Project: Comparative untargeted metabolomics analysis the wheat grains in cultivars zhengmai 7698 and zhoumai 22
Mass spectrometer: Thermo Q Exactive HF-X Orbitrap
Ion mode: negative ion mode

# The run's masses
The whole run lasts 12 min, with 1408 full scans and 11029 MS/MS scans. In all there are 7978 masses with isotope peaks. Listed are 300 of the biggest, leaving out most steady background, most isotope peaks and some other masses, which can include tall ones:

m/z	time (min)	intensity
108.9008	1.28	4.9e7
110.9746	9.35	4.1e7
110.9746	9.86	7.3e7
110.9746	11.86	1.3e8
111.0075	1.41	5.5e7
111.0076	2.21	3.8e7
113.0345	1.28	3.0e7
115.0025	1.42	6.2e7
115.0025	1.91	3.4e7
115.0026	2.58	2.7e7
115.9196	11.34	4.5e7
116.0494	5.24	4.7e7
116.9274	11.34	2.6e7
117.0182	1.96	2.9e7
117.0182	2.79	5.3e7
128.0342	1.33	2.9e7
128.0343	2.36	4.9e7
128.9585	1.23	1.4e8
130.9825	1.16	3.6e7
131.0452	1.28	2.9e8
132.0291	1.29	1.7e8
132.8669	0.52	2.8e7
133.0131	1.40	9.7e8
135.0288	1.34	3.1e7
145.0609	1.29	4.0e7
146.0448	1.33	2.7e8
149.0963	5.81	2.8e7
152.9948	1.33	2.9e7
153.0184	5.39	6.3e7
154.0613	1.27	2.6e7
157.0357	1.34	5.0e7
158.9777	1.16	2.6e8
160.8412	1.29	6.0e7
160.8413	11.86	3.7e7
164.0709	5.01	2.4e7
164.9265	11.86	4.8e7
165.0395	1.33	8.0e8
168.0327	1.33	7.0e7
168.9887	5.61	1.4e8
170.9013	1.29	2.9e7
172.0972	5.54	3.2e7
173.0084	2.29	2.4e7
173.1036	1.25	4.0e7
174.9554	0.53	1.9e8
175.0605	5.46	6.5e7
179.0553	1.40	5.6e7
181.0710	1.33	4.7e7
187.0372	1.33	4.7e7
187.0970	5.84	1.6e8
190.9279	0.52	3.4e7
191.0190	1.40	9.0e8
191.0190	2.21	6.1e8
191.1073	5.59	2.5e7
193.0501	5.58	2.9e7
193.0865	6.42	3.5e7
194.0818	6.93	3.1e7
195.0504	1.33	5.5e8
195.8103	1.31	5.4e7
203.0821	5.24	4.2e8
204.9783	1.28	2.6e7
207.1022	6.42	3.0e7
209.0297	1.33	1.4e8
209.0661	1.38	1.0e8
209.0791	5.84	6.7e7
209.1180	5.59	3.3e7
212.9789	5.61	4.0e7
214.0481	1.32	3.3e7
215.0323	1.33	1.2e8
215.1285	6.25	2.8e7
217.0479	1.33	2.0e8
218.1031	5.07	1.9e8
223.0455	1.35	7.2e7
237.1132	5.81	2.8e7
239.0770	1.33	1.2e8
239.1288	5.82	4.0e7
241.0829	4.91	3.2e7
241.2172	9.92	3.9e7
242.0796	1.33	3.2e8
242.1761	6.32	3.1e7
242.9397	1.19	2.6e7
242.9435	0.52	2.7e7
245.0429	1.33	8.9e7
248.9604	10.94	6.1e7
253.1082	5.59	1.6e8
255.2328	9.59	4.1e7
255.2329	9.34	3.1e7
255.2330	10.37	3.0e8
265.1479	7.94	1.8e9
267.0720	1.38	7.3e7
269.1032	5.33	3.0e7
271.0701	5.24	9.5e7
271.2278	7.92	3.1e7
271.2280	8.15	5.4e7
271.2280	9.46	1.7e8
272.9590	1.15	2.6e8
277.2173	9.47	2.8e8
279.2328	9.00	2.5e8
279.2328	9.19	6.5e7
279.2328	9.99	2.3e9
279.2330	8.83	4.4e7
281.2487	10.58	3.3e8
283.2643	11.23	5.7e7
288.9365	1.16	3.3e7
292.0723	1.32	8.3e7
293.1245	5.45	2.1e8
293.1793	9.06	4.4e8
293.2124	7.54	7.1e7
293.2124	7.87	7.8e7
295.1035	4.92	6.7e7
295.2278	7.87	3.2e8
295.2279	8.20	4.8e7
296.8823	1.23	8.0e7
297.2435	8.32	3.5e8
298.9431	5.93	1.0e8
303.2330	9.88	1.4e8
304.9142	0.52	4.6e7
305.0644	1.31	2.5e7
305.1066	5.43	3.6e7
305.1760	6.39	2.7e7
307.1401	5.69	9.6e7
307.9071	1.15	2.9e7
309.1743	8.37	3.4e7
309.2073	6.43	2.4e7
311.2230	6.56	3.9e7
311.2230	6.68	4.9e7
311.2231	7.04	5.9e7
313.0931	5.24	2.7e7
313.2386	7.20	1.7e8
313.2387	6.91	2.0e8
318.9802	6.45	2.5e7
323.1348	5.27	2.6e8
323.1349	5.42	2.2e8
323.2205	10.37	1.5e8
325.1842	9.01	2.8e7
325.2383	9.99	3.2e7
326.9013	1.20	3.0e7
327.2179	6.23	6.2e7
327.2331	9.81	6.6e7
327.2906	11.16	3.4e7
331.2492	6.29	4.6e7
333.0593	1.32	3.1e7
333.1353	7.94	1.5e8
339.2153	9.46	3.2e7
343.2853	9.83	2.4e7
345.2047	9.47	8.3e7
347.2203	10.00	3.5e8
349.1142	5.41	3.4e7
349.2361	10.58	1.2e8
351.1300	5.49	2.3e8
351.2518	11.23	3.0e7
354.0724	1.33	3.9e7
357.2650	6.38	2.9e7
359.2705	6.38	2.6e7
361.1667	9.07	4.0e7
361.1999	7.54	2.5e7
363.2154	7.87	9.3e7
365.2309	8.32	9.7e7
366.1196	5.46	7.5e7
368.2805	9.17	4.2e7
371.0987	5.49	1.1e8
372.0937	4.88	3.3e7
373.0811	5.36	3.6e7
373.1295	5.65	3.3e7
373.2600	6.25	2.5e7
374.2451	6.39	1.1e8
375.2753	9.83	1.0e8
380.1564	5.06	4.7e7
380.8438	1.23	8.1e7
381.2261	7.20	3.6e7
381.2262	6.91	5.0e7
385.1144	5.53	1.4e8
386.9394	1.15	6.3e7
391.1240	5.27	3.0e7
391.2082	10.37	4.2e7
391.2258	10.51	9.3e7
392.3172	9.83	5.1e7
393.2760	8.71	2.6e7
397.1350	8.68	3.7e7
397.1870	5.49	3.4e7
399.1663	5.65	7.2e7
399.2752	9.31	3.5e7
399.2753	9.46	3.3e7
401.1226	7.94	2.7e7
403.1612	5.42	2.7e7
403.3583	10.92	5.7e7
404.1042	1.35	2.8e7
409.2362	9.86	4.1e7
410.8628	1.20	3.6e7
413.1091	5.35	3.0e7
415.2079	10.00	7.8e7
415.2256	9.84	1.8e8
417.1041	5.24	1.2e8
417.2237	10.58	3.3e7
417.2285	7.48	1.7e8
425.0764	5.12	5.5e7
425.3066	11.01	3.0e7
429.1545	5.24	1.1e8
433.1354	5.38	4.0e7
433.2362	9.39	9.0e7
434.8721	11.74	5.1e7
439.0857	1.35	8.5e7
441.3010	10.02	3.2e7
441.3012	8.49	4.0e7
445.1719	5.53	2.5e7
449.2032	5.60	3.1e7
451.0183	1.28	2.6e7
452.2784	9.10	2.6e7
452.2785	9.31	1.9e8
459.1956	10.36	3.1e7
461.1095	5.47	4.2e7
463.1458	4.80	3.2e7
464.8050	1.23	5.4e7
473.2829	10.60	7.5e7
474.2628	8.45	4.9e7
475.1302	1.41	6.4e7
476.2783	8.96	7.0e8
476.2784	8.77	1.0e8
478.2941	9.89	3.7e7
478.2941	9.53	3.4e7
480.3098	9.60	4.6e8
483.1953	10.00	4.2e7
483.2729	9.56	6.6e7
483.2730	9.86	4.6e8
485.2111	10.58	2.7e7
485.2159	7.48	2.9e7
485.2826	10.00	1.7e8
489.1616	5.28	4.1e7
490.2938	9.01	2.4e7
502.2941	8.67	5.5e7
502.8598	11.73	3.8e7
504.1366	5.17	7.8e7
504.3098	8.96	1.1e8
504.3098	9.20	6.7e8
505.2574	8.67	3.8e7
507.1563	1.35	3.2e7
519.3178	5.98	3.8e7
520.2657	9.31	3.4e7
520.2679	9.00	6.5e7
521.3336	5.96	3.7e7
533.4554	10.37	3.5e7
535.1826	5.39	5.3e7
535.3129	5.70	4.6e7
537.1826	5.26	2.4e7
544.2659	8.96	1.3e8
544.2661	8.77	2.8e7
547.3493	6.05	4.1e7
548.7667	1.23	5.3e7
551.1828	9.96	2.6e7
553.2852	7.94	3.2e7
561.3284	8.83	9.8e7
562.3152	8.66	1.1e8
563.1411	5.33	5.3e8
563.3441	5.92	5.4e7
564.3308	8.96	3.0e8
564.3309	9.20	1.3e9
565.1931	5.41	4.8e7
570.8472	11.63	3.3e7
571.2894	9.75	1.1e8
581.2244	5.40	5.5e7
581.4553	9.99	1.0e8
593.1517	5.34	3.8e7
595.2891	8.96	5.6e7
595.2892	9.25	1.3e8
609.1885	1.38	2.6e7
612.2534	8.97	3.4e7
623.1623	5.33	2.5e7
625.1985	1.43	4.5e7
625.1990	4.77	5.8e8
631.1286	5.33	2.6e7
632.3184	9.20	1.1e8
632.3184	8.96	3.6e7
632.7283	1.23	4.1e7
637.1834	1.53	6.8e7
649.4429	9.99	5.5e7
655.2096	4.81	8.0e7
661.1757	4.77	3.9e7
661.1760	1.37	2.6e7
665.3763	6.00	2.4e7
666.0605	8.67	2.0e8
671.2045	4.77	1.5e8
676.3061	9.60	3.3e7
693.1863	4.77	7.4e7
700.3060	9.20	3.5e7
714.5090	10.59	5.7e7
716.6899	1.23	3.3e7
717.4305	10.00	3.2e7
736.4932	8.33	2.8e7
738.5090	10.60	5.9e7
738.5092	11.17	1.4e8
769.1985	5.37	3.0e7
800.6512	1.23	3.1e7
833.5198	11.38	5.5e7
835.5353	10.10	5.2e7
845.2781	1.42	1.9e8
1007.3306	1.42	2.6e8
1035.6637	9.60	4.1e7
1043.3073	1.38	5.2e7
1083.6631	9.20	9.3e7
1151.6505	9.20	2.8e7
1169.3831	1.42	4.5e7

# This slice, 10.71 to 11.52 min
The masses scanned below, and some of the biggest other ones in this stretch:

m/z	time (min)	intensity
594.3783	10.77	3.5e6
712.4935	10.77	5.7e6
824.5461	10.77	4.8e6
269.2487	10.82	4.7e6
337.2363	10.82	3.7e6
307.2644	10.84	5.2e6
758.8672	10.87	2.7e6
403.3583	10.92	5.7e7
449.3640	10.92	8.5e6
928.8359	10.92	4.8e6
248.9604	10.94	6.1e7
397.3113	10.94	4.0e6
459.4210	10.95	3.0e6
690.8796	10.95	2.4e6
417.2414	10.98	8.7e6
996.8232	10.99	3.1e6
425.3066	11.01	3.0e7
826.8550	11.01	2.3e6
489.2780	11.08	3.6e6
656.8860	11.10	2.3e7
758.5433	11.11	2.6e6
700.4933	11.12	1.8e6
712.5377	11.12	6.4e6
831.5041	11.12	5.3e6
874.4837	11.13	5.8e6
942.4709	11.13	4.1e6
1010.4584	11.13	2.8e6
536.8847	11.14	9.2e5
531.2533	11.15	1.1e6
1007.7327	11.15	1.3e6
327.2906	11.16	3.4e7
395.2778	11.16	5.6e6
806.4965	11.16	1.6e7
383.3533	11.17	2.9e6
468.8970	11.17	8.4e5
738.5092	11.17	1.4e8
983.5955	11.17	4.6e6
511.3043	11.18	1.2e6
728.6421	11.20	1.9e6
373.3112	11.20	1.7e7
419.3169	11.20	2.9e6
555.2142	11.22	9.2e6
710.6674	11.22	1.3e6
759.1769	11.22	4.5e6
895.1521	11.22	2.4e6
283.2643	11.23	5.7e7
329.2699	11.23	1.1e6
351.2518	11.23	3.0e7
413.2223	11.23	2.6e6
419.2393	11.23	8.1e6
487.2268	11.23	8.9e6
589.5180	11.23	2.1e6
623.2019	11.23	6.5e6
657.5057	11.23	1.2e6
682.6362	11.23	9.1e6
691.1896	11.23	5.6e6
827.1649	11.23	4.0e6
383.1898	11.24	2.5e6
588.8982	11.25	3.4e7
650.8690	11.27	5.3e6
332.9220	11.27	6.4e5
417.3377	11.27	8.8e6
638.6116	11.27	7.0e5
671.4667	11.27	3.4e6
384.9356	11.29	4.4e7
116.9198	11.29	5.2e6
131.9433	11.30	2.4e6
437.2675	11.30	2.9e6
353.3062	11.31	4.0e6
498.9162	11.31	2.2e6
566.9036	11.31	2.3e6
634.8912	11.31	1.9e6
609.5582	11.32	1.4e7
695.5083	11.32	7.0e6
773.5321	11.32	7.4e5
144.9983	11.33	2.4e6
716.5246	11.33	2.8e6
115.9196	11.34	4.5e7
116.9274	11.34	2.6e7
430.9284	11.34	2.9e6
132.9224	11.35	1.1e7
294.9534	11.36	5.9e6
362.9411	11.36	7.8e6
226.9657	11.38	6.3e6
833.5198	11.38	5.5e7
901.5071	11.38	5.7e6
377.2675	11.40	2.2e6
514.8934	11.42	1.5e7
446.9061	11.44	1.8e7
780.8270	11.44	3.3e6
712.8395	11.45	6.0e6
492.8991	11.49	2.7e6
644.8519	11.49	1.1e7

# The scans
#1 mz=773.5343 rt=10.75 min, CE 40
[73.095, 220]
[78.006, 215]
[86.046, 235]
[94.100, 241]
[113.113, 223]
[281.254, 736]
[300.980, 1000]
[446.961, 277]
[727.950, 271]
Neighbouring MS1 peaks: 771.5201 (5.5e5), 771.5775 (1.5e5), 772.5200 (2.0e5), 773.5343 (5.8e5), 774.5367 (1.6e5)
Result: Tentative composition C42H78O10P-. A better scan would help confirm this. Much of the strong signal is not assigned to this ion.

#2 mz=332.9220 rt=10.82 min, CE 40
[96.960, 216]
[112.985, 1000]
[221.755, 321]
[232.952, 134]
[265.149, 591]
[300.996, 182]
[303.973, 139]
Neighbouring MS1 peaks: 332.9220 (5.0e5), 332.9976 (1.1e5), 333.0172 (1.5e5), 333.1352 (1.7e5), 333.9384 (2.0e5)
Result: Reads as inorganic or metal-containing ion.

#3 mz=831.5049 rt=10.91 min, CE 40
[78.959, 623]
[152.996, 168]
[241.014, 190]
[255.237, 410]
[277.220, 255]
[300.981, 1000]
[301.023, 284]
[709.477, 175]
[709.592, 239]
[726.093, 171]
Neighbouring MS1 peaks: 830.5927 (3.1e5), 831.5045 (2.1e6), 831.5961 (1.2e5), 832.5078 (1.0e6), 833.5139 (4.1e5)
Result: Ion formula C43H76O13P-; adduct and structure open. A better scan would help confirm this.

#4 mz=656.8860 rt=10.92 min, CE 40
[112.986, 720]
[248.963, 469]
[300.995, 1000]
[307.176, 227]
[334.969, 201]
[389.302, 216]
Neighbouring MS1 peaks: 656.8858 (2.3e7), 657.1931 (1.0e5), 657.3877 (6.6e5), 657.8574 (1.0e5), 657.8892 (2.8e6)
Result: Reads as inorganic or metal-containing ion.

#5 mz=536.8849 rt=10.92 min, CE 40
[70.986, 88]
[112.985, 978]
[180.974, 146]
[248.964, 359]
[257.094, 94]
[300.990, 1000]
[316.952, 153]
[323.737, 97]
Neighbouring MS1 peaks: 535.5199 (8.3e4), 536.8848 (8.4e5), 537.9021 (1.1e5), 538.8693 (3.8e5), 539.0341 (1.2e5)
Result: Reads as inorganic or metal-containing ion.

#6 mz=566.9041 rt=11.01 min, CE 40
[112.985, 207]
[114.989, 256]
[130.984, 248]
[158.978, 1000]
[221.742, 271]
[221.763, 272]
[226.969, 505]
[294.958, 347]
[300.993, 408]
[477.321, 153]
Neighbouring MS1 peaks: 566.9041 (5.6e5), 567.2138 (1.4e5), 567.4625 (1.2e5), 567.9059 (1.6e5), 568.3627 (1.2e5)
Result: Reads as inorganic or metal-containing ion. A better scan would help confirm this.

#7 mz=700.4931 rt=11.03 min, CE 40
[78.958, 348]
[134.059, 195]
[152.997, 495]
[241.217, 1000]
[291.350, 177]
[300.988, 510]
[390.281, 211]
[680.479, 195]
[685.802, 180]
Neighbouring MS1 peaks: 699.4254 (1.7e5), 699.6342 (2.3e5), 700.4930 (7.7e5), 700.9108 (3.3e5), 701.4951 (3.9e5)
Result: Tentative composition C38H71NO8P-.

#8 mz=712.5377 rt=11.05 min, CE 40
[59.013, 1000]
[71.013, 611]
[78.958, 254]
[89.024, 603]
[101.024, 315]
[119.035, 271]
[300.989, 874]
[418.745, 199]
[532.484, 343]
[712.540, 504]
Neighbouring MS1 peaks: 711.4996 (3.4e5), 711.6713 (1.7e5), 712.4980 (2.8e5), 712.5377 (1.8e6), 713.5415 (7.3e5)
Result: No confident formula. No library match.

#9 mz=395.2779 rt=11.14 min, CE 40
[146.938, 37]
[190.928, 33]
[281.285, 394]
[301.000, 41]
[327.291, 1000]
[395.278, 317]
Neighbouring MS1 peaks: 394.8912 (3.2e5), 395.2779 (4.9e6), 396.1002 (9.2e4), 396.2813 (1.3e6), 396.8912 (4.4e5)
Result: Tentative composition C21H40NaO5-. This ion alone may not settle the call.

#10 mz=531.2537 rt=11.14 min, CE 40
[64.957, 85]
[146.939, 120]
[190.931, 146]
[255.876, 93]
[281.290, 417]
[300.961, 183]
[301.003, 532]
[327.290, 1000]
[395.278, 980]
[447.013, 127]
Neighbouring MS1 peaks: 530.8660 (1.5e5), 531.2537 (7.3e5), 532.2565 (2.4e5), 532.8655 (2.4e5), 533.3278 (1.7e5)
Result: Tentative formulas, best first: C28H39N2O6S- 0.20. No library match.

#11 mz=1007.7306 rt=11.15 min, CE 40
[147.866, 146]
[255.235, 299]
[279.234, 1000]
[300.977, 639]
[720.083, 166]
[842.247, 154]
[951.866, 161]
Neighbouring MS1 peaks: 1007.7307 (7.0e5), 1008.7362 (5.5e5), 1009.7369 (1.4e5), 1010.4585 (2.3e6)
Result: Tentative composition C58H104O11P-. A better scan would help confirm this.

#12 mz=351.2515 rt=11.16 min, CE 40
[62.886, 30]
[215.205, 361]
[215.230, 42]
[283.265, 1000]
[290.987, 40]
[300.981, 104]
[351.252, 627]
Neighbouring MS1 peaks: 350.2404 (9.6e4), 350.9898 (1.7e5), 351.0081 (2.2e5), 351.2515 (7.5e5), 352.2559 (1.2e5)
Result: Tentative composition C21H35O4-.

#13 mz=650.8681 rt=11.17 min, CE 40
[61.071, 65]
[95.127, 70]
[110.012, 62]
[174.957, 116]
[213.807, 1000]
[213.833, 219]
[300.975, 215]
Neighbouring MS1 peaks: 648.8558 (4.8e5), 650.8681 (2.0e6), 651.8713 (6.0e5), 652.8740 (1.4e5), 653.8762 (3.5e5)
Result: Reads as inorganic or metal-containing ion.

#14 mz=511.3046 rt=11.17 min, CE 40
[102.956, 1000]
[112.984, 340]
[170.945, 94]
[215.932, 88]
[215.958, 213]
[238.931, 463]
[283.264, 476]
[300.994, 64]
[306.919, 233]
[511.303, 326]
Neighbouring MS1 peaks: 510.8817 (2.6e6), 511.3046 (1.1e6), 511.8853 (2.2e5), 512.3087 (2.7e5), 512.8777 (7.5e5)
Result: Tentative composition C24H48O9P-. Much of the strong signal is not assigned to this ion. The spectrum may be mixed.

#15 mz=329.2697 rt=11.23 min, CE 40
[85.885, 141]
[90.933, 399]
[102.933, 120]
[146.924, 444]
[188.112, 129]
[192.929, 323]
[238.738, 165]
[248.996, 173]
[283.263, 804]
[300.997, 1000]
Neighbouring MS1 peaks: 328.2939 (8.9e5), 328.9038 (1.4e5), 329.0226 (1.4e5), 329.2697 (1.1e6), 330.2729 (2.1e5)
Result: Tentative composition C19H37O4-. Much of the strong signal is not assigned to this ion.

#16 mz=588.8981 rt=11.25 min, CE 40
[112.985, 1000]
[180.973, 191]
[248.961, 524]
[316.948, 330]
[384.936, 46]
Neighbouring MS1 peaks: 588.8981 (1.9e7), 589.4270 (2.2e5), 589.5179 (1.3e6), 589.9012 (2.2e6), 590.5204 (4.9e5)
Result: Reads as inorganic or metal-containing ion.

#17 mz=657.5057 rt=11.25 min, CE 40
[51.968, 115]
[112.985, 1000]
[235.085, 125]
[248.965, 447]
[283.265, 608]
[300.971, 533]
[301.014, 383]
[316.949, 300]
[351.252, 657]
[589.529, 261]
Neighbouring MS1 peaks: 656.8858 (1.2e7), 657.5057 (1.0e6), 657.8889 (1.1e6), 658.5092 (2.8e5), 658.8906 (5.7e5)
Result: Reads as inorganic or metal-containing ion. The spectrum may be mixed.

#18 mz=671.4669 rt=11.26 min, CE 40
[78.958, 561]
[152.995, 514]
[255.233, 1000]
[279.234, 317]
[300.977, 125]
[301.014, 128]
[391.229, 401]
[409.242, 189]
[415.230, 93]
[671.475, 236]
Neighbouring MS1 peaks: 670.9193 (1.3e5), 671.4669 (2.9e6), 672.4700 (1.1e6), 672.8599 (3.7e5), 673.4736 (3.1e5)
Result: Tentative composition C37H68O8P-. A better scan would help confirm this.

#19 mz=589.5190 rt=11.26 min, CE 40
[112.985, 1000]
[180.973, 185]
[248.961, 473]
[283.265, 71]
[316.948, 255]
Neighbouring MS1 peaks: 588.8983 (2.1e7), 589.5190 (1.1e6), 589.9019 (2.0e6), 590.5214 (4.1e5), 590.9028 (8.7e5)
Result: Reads as inorganic or metal-containing ion. The spectrum may be mixed.

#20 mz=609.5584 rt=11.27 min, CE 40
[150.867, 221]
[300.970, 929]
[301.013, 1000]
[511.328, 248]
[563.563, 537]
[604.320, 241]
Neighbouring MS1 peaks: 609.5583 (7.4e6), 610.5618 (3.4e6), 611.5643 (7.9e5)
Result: Tentative composition C37H73N2O4-. A better scan would help confirm this. Much of the strong signal is not assigned to this ion.

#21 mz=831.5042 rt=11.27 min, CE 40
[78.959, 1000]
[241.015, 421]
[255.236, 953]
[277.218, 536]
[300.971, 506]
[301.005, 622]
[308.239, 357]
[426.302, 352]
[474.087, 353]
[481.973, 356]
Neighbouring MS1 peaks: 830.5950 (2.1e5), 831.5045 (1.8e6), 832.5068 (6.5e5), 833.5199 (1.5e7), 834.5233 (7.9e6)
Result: Probably PI 34:3, C43H77O13P, as [M-H]-.

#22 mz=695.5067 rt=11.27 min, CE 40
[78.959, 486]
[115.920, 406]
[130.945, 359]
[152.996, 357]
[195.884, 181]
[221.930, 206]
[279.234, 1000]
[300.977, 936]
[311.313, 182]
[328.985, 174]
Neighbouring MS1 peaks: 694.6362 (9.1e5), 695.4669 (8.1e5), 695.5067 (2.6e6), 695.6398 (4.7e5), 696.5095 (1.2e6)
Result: Reads as inorganic or metal-containing ion.

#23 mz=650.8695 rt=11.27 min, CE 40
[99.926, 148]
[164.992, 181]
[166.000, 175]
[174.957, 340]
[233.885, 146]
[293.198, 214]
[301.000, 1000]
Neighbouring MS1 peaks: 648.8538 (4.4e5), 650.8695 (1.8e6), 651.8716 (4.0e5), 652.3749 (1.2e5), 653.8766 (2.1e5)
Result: Reads as inorganic or metal-containing ion. A better scan would help confirm this.

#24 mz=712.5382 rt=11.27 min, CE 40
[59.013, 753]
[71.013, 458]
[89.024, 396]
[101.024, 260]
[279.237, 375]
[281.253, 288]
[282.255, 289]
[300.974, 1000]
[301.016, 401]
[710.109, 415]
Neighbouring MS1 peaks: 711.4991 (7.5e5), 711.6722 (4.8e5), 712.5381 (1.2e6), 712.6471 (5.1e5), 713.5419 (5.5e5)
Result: Tentative composition C40H74NO9-.

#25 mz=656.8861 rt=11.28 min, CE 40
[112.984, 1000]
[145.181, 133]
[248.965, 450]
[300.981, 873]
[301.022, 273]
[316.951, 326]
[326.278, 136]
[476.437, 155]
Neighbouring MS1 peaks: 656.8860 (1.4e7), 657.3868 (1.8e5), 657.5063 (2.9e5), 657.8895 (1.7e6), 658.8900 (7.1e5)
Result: Reads as inorganic or metal-containing ion. A better scan would help confirm this.

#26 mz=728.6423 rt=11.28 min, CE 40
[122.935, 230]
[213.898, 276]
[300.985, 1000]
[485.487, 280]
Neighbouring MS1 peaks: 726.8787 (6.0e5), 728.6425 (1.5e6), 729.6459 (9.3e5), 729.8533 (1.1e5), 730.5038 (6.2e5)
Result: Tentative composition C43H86NO7-. This ion alone may not settle the call. Much of the strong signal is not assigned to this ion.

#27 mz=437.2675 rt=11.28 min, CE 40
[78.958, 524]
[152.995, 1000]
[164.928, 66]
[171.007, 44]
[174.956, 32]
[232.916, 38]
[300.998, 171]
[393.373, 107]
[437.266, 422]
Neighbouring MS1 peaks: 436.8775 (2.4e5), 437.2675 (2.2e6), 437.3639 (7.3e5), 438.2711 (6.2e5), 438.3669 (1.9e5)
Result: A weak lead: LPA 18:0, C21H43O7P, [M-H]-.
Fragment ions:
- 78.958 O3P-
- 152.995 C3H6O5P-
- 437.266 precursor

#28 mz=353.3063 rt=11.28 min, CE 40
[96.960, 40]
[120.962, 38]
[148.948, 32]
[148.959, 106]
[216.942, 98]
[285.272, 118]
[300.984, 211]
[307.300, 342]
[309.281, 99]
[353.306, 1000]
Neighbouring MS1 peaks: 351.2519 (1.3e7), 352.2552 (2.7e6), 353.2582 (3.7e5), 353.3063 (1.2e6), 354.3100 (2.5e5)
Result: Tentative composition C22H41O3-.

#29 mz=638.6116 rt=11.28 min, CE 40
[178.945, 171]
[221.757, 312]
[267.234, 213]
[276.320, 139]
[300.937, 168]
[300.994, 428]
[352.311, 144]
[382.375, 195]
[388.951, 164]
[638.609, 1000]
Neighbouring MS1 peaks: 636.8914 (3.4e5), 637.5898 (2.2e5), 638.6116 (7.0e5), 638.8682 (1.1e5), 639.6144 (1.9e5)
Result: Tentative composition C40H80NO4-. A better scan would help confirm this. Much of the strong signal is not assigned to this ion.

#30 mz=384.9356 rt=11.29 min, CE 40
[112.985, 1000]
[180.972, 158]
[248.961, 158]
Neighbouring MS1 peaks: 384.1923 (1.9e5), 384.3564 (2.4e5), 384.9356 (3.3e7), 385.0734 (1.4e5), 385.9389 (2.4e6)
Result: Probably not a sample metabolite as such: salt cluster ion, C6O6F9Na2-.

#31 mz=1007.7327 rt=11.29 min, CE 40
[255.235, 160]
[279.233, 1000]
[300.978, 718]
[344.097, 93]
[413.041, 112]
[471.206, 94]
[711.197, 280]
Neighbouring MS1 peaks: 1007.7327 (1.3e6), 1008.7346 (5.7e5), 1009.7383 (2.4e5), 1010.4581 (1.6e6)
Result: Tentative composition C58H104O11P-. A better scan would help confirm this.

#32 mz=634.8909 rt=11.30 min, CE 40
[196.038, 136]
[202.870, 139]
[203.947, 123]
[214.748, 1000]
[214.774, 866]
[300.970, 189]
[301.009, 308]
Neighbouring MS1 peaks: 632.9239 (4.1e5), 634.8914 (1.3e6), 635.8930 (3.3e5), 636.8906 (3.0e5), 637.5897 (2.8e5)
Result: Reads as inorganic or metal-containing ion.

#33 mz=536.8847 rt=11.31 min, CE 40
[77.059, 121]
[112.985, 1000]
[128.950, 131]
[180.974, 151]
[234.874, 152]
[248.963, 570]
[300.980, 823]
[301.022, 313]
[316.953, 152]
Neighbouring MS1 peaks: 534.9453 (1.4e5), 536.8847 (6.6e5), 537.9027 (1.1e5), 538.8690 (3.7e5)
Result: Reads as inorganic or metal-containing ion.

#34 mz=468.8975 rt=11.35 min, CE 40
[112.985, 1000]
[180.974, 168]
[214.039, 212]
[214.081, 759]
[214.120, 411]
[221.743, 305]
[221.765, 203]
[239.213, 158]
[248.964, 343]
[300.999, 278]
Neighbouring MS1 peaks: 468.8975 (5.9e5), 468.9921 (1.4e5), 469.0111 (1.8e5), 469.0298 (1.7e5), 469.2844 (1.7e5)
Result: Reads as inorganic or metal-containing ion. A better scan would help confirm this. The spectrum may be mixed.

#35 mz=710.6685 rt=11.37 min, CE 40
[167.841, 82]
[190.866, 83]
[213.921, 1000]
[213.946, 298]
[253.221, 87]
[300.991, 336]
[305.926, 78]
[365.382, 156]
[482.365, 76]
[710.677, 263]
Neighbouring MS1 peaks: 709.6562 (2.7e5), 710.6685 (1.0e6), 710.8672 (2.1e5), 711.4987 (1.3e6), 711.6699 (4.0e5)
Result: Tentative composition C44H88NO5-. A better scan would help confirm this. Much of the strong signal is not assigned to this ion.

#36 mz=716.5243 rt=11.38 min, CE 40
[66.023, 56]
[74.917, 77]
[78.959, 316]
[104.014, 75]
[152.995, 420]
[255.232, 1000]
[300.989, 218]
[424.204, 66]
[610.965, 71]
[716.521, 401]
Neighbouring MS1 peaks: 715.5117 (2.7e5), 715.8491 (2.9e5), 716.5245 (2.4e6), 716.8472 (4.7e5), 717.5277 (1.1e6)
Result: Ion formula C39H75NO8P-; adduct and structure open.

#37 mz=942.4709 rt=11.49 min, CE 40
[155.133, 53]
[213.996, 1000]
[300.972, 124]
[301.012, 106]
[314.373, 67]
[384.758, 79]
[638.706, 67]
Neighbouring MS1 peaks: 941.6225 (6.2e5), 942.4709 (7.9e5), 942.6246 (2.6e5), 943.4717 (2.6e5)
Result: [M+HCOO]- of C45H71NO17; a weak lead is midecamycin acetate, CCC(=O)OC1CC(=O)OC(C)CC=CC=CC(OC(C)=O)C(C)CC(CC=O)C(OC2OC(C)C(OC3CC(C)(OC(C)=O)C(OC(=O)CC)C(C)O3)C(N(C)C)C2O)C1OC or something close to it.
Chance of each structure for C45H71NO17 [M+HCOO]-:
- 0.35 midecamycin acetate, CCC(=O)OC1CC(=O)OC(C)CC=CC=CC(OC(C)=O)C(C)CC(CC=O)C(OC2OC(C)C(OC3CC(C)(OC(C)=O)C(OC(=O)CC)C(C)O3)C(N(C)C)C2O)C1OC
- 0.65 none of these

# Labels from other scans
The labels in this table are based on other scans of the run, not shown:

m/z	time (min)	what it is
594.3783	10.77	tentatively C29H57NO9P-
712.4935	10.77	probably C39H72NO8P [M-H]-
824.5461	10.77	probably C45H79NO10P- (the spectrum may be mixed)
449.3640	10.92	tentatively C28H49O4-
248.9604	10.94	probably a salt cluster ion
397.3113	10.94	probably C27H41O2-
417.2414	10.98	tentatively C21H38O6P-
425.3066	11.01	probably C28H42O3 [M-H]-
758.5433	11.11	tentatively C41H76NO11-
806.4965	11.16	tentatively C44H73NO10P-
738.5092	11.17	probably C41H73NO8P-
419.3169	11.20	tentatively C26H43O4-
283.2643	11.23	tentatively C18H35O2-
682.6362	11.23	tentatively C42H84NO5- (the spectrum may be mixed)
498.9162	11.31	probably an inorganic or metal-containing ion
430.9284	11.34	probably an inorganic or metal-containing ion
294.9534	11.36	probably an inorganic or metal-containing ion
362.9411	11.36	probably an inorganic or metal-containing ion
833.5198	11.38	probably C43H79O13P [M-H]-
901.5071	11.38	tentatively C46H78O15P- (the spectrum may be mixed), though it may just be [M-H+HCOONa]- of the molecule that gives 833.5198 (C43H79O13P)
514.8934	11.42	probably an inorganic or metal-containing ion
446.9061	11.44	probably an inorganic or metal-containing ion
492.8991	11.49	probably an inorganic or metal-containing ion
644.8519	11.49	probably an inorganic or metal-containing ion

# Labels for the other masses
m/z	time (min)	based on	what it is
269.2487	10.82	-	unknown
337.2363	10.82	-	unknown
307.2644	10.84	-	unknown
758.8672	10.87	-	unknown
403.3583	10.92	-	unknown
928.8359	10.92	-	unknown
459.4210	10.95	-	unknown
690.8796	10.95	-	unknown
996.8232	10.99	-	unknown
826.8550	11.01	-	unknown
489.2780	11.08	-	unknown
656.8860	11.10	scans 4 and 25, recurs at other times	probably an inorganic or metal-containing ion (perhaps background, or a peak's tail)
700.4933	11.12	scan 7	tentatively C38H71NO8P-
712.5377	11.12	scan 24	tentatively C40H74NO9-
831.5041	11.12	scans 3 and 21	likely PI 34:3, C43H77O13P [M-H]-
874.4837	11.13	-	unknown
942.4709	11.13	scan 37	tentatively midecamycin acetate or an isomer, C45H71NO17 [M+HCOO]-
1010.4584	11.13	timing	probably [M+HCOO+HCOONa]- of the molecule that gives 942.4709 (tentatively midecamycin acetate or an isomer)
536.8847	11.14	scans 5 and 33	probably an inorganic or metal-containing ion
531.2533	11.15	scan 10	unknown
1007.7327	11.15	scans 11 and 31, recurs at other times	tentatively C58H104O11P- (perhaps background, or a peak's tail)
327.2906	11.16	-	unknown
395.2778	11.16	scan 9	tentatively C21H40NaO5-
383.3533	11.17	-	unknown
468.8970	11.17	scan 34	probably an inorganic or metal-containing ion
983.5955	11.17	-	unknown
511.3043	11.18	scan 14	tentatively C24H48O9P- (the spectrum may be mixed)
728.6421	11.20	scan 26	tentatively C43H86NO7- (the spectrum may be mixed)
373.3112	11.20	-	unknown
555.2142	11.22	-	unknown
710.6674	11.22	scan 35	tentatively C44H88NO5- (the spectrum may be mixed)
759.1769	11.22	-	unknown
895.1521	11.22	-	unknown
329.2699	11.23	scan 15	tentatively C19H37O4- (the spectrum may be mixed)
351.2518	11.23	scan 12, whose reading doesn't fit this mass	unknown
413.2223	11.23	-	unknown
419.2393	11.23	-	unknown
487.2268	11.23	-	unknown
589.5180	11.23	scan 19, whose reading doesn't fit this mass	unknown
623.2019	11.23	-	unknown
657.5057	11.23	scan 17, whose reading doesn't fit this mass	unknown
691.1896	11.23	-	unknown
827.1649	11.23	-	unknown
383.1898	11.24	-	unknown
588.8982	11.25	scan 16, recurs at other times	probably an inorganic or metal-containing ion (perhaps background, or a peak's tail)
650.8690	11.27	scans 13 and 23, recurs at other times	probably an inorganic or metal-containing ion (perhaps background, or a peak's tail)
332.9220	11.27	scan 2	probably an inorganic or metal-containing ion
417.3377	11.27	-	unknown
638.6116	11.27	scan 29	tentatively C40H80NO4- (the spectrum may be mixed)
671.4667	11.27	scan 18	tentatively C37H68O8P-
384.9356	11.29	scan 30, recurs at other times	probably a salt cluster ion (perhaps background, or a peak's tail)
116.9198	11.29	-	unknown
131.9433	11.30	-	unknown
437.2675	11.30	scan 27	tentatively LPA 18:0, C21H43O7P [M-H]-
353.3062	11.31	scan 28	tentatively C22H41O3-
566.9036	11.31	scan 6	probably an inorganic or metal-containing ion
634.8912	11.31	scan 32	probably an inorganic or metal-containing ion
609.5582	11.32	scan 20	tentatively C37H73N2O4- (the spectrum may be mixed)
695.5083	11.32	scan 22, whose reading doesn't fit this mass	unknown
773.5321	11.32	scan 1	tentatively C42H78O10P- (the spectrum may be mixed)
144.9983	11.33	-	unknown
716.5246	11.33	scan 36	probably C39H75NO8P-
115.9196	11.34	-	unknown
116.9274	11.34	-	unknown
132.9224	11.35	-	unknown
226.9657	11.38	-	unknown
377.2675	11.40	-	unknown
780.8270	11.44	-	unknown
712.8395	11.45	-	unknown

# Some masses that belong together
- At 11.13 min, 2 masses probably come from one molecule, tentatively midecamycin acetate or an isomer (C45H71NO17): 942.4709 [M+HCOO]- and 1010.4584 [M+HCOO+HCOONa]-.